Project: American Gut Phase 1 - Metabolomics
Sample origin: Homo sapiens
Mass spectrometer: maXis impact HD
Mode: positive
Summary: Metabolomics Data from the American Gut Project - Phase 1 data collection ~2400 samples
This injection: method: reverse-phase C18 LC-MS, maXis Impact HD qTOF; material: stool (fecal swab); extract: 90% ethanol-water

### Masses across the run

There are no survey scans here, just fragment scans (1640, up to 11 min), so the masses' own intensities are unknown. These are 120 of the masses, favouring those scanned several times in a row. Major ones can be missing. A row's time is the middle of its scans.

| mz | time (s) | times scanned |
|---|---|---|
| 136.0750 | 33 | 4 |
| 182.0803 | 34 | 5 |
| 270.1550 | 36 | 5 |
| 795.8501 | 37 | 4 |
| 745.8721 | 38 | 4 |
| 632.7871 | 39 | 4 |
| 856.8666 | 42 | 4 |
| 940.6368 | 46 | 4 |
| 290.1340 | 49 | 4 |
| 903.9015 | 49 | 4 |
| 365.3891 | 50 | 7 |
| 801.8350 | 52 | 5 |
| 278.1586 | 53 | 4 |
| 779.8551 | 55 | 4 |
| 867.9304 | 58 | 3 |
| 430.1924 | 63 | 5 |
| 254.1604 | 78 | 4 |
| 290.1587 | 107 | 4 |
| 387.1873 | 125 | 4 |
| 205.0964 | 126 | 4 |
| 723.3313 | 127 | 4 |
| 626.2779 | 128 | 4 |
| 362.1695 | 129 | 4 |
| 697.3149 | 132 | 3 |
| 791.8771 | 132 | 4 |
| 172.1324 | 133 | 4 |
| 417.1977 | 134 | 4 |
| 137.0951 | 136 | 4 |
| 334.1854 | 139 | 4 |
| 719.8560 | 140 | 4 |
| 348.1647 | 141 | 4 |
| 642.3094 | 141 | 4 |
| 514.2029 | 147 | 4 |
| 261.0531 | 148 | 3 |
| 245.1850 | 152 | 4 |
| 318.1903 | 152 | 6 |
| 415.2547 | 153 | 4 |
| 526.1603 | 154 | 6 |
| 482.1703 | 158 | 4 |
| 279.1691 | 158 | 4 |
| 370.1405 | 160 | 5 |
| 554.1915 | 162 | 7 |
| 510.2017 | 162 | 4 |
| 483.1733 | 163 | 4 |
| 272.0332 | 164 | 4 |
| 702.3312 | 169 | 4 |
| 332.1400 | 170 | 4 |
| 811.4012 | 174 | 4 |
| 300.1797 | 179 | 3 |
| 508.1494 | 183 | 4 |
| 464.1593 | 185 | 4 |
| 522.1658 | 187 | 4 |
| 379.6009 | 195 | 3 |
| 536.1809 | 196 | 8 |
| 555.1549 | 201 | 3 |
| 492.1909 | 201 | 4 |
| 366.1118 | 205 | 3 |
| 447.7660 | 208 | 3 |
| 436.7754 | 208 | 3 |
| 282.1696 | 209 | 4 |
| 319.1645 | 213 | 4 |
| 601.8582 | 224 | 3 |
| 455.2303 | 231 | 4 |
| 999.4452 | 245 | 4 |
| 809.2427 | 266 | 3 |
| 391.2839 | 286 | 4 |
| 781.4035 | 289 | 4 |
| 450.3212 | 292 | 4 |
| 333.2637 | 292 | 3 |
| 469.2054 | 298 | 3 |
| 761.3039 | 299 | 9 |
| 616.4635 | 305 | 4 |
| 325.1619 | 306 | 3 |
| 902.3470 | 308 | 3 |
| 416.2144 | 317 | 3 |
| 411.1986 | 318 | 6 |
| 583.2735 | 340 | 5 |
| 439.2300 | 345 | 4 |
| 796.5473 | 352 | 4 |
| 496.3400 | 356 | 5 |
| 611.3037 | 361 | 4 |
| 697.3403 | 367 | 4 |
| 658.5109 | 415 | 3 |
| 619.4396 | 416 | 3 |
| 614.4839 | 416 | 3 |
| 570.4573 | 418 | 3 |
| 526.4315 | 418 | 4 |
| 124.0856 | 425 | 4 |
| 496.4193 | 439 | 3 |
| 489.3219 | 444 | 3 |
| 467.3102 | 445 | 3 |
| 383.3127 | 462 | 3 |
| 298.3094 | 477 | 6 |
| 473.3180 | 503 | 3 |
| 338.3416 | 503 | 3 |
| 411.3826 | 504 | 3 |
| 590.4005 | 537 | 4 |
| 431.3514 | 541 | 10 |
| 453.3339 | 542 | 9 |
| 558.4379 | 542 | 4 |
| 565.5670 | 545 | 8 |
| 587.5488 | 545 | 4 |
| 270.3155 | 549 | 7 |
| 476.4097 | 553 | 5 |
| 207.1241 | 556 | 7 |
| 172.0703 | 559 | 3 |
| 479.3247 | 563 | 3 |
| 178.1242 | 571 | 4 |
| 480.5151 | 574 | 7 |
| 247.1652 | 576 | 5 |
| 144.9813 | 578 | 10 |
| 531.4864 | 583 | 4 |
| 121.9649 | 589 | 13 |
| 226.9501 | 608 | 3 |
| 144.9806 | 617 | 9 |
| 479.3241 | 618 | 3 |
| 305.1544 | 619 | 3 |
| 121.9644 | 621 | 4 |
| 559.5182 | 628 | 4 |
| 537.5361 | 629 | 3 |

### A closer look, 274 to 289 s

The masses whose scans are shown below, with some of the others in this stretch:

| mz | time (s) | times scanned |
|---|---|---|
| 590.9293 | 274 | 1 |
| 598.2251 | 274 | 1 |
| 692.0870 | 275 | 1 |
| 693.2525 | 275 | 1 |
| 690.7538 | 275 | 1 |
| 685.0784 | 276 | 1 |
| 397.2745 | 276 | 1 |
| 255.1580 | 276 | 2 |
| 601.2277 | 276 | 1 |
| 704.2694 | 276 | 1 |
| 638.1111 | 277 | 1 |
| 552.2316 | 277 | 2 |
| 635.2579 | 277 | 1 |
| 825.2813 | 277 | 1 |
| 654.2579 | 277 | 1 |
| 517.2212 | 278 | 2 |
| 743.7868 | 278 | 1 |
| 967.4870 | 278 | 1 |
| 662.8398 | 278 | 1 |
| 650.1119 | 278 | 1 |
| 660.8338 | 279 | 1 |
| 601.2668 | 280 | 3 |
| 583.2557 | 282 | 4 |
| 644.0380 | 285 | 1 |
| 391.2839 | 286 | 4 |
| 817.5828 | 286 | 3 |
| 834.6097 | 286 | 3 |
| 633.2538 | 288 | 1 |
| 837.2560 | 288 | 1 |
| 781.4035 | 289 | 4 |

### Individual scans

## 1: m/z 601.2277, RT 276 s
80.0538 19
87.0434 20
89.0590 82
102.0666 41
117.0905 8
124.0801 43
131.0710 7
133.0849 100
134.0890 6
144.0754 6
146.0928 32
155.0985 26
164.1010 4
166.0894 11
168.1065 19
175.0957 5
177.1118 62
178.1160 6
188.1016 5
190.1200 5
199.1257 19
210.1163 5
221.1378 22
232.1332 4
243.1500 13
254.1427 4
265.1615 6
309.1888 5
By mass alone: 131.0710 C6H11O3+, 89.0590 C4H9O2+, 87.0434 C4H7O2+.

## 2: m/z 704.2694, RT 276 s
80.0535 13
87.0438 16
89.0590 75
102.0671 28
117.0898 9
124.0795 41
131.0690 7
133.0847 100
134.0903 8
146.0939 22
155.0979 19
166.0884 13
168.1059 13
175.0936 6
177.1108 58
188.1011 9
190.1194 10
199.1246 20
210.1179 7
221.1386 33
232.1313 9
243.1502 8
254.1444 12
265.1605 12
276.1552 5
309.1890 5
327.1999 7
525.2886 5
By mass alone: 89.0590 C4H9O2+, 87.0438 C4H7O2+.

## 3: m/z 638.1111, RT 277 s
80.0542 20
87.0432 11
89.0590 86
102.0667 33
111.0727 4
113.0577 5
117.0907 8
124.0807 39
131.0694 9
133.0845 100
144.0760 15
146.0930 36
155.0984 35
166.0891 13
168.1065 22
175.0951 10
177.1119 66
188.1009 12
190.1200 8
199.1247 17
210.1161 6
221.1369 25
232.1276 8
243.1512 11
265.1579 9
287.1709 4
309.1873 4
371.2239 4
By mass alone: 144.0760 C5H10N3O2+, 89.0590 C4H9O2+, 87.0432 C4H7O2+.

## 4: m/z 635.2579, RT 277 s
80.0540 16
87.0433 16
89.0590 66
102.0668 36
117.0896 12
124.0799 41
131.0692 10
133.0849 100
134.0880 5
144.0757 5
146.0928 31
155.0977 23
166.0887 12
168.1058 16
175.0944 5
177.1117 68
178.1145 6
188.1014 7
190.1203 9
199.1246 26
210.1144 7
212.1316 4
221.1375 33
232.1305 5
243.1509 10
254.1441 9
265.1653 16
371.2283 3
By mass alone: 89.0590 C4H9O2+, 87.0433 C4H7O2+.

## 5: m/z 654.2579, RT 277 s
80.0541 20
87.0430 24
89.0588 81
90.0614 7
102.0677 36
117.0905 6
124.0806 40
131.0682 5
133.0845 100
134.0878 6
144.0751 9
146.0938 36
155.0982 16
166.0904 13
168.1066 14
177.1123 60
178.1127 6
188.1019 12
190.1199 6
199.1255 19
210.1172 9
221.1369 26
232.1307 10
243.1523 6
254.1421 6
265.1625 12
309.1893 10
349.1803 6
By mass alone: 89.0588 C4H9O2+, 87.0430 C4H7O2+.

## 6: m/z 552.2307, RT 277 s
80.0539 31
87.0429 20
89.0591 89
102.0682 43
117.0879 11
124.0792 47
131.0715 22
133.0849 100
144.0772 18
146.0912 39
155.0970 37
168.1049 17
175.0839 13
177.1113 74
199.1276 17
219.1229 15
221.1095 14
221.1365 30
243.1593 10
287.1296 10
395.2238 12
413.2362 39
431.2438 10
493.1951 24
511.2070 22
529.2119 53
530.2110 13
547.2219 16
By mass alone: 146.0912 C5H12N3O2+, 89.0591 C4H9O2+.

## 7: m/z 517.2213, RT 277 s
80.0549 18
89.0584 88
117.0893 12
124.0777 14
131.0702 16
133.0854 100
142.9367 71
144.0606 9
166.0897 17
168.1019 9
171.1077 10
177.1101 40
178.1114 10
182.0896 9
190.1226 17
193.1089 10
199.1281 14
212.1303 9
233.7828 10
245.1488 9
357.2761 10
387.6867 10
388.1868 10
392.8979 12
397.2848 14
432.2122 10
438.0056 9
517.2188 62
By mass alone: 131.0702 C6H11O3+.

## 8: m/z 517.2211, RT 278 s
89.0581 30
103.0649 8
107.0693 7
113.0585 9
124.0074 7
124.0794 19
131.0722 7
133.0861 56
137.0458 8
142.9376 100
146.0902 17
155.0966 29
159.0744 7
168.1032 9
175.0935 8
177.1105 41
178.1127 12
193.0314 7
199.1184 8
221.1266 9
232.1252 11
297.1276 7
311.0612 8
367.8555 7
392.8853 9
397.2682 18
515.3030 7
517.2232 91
By mass alone: 133.0861 C6H13O3+, 107.0693 C4H11O3+.

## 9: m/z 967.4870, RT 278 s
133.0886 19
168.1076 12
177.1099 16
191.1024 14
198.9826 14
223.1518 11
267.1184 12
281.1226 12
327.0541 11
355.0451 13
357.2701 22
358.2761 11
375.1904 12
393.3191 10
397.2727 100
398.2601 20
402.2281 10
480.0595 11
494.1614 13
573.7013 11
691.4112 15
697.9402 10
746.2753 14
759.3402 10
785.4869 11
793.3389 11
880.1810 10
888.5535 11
Ion formula C48H80NaO14S2+; adduct and structure open. This scan alone may not settle the call. (p = 0.97).
Possible structures for C24H40O7S [2M+Na]+ (probability): CC(CCC(=O)O)C1CCC2C3CCC4CC(OS(=O)(=O)O)CCC4(C)C3CC(O)C12C: 0.28; Ursodeoxycholic acid 3-sulfate, CC(CCC(=O)O)C1CCC2C3C(O)CC4CC(OS(=O)(=O)O)CCC4(C)C3CCC12C: 0.05; other: 0.67

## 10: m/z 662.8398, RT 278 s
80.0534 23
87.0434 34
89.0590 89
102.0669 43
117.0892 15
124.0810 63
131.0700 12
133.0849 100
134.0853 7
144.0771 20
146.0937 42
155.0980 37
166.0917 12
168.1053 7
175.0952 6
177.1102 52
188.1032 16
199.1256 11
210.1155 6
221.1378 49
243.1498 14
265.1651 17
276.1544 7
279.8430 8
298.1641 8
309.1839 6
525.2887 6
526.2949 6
By mass alone: 89.0590 C4H9O2+, 87.0434 C4H7O2+.

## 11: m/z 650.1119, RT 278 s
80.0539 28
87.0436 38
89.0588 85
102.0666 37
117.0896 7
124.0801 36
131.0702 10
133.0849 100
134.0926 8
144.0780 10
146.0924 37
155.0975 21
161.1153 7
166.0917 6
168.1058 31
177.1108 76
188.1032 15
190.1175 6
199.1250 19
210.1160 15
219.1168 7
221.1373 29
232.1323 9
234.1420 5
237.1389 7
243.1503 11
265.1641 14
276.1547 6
By mass alone: 89.0588 C4H9O2+, 87.0436 C4H7O2+.

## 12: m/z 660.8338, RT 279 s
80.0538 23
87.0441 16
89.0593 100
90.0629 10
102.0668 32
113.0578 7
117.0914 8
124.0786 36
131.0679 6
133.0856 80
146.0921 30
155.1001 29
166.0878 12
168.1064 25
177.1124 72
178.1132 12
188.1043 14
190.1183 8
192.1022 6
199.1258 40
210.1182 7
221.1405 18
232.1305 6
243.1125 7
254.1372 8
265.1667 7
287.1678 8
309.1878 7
By mass alone: 117.0914 C6H13O2+, 89.0593 C4H9O2+, 87.0441 C4H7O2+.

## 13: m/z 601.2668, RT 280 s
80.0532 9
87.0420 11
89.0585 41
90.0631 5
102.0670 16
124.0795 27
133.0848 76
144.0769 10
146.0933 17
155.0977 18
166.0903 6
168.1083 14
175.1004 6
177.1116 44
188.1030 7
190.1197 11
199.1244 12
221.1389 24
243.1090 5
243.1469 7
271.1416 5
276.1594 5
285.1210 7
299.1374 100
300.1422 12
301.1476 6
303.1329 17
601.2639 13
Best ion formula, uncertain: C33H37N4O7+. This scan alone may not settle the call. (p = 0.77)

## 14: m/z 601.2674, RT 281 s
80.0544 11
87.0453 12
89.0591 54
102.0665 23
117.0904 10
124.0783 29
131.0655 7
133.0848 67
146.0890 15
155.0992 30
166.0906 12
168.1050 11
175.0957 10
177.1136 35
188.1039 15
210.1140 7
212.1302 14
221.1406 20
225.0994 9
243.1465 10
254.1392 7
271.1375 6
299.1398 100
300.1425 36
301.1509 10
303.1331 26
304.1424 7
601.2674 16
Best ion formula, uncertain: C33H37N4O7+. This scan alone may not settle the call. (p = 0.77)

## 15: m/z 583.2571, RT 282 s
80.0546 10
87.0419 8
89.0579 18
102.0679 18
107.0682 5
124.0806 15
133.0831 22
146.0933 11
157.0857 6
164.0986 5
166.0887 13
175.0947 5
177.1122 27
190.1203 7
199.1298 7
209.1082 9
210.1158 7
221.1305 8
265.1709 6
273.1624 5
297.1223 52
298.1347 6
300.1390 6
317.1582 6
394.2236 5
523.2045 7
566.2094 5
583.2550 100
Best ion formula, uncertain: C33H35N4O6+. This scan alone may not settle the call. (p = 0.80)

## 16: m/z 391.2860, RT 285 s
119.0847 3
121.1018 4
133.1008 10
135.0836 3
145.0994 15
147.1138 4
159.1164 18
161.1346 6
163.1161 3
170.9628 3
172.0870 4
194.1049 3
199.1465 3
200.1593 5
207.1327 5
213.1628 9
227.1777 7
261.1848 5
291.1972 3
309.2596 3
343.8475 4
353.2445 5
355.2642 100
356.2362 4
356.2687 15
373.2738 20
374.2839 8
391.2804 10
Mass differences fit H2O to 373.2738, 2 H2O to 355.2642. Likely cholic acid, CC(CCC(=O)O)C1CCC2C3C(O)CC4CC(O)CCC4(C)C3CC(O)C12C or a close isomer (C24H40O5, [M+H-H2O]+). (p = 0.73).
Possible structures (probability): cholic acid, CC(CCC(=O)O)C1CCC2C3C(O)CC4CC(O)CCC4(C)C3CC(O)C12C as [M+H-H2O]+: 0.35; CC(CCC(=O)O)C1CCC2C3CCC4CC(O)CCC4(C)C34OC4CC12C as [M+H]+: 0.04; 3beta-Hydroxy-11-oxo-5beta-cholan-24-oic Acid, CC(CCC(=O)O)C1CCC2C3CCC4CC(O)CCC4(C)C3C(=O)CC12C as [M+H]+: 0.04; CC(CCC(=O)O)C1CCC2C3C(O)CC4CC(O)CCC4(C)C3C(O)CC12C as [M+H-H2O]+: 0.04; 3alpha,12alpha,15alpha-Trihydroxy-5beta-cholan-24-oic Acid, CC(CCC(=O)O)C1CC(O)C2C3CCC4CC(O)CCC4(C)C3CC(O)C12C as [M+H-H2O]+: 0.04; other: 0.49

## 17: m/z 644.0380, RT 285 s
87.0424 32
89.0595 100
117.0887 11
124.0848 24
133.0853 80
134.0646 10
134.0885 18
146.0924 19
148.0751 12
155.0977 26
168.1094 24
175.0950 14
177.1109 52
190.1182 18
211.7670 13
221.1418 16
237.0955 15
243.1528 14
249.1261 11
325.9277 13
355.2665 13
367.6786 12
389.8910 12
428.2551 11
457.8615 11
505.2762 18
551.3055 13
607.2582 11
By mass alone: 89.0595 C4H9O2+.

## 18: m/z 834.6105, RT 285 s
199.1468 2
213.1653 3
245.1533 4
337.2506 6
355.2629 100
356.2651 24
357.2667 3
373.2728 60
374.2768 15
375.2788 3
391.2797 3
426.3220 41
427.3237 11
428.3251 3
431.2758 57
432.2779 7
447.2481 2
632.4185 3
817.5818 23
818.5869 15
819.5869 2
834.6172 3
Comes out with scan 16, and the two masses fit one molecule, C24H40O5, as [M+H-H2O]+ there and [2M+NH4]+ here. The ion is then C48H84NO10+.

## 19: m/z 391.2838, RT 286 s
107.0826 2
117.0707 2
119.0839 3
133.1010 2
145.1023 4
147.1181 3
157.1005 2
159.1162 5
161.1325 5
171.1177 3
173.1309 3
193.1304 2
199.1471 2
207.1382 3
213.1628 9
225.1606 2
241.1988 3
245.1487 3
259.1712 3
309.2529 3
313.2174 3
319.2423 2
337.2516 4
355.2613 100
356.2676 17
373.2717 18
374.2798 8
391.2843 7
Ion formula C24H39O4+; adduct and structure open. (p = 1.00)

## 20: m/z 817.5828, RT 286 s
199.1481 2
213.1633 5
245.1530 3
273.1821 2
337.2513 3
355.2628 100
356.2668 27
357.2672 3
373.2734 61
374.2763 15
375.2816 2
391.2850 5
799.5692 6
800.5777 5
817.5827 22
Comes out with scan 16, and together they fit one molecule, C24H40O5, as [M+H-H2O]+ there and [2M+H]+ here. So this ion is probably C48H81O10+.

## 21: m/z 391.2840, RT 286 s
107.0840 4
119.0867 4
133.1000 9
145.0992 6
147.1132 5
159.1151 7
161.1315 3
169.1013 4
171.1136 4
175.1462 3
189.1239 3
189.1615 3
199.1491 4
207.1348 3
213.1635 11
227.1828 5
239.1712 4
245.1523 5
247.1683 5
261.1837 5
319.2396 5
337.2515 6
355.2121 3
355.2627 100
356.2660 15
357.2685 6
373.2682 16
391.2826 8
Mass differences fit 2 H2O to 355.2627. Ion C24H39O4+, likely [M+H]+ of C24H38O4; structure open. This scan alone may not settle the call. (p = 0.84)

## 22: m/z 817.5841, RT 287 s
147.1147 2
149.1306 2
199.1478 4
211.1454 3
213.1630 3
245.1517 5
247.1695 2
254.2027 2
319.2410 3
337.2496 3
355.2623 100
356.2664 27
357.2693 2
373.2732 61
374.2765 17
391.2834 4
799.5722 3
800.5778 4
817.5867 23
Elutes with scan 16, and together they fit one molecule, C24H40O5, as [M+H-H2O]+ there and [2M+H]+ here. So this ion is probably C48H81O10+.

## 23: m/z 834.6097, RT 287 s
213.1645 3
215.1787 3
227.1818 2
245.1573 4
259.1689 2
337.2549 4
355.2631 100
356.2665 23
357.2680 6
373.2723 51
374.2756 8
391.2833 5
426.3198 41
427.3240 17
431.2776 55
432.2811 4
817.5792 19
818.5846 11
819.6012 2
Appears at about the same time as scan 16, and together they fit one molecule, C24H40O5, as [M+H-H2O]+ there and [2M+NH4]+ here. The ion is then C48H84NO10+.

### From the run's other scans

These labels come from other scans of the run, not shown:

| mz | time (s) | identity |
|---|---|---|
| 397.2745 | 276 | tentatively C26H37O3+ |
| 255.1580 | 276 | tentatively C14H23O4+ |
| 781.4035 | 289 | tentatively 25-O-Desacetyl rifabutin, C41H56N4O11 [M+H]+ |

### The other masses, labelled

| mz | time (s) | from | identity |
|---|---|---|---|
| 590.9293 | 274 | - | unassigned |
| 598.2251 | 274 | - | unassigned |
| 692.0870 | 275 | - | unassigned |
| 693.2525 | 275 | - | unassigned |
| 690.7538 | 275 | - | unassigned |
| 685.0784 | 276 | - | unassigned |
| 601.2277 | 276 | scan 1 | unassigned |
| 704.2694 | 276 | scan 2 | unassigned |
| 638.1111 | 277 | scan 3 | unassigned |
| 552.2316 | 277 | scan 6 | unassigned |
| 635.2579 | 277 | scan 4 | unassigned |
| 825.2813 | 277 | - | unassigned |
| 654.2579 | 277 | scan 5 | unassigned |
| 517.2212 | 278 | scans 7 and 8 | unassigned |
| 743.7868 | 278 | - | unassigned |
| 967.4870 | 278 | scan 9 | probably C48H80NaO14S2+ |
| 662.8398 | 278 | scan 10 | unassigned |
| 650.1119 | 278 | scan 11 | unassigned |
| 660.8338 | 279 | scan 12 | unassigned |
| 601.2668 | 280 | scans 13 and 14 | tentatively C33H37N4O7+ |
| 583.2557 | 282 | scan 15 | tentatively C33H35N4O6+ |
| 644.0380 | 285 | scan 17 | unassigned |
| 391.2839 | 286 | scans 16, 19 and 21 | likely cholic acid or an isomer, C24H40O5 [M+H-H2O]+ |
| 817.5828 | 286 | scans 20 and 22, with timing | probably [2M+H]+ of the molecule that gives 391.2839 (likely cholic acid or an isomer) |
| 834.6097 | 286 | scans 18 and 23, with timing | probably [2M+NH4]+ of the molecule that gives 391.2839 (likely cholic acid or an isomer) |
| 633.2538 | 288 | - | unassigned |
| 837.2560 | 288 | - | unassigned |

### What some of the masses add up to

- At 286 s, 3 masses probably come from one molecule, likely cholic acid or an isomer (C24H40O5): 391.2839 [M+H-H2O]+, 817.5828 [2M+H]+ and 834.6097 [2M+NH4]+.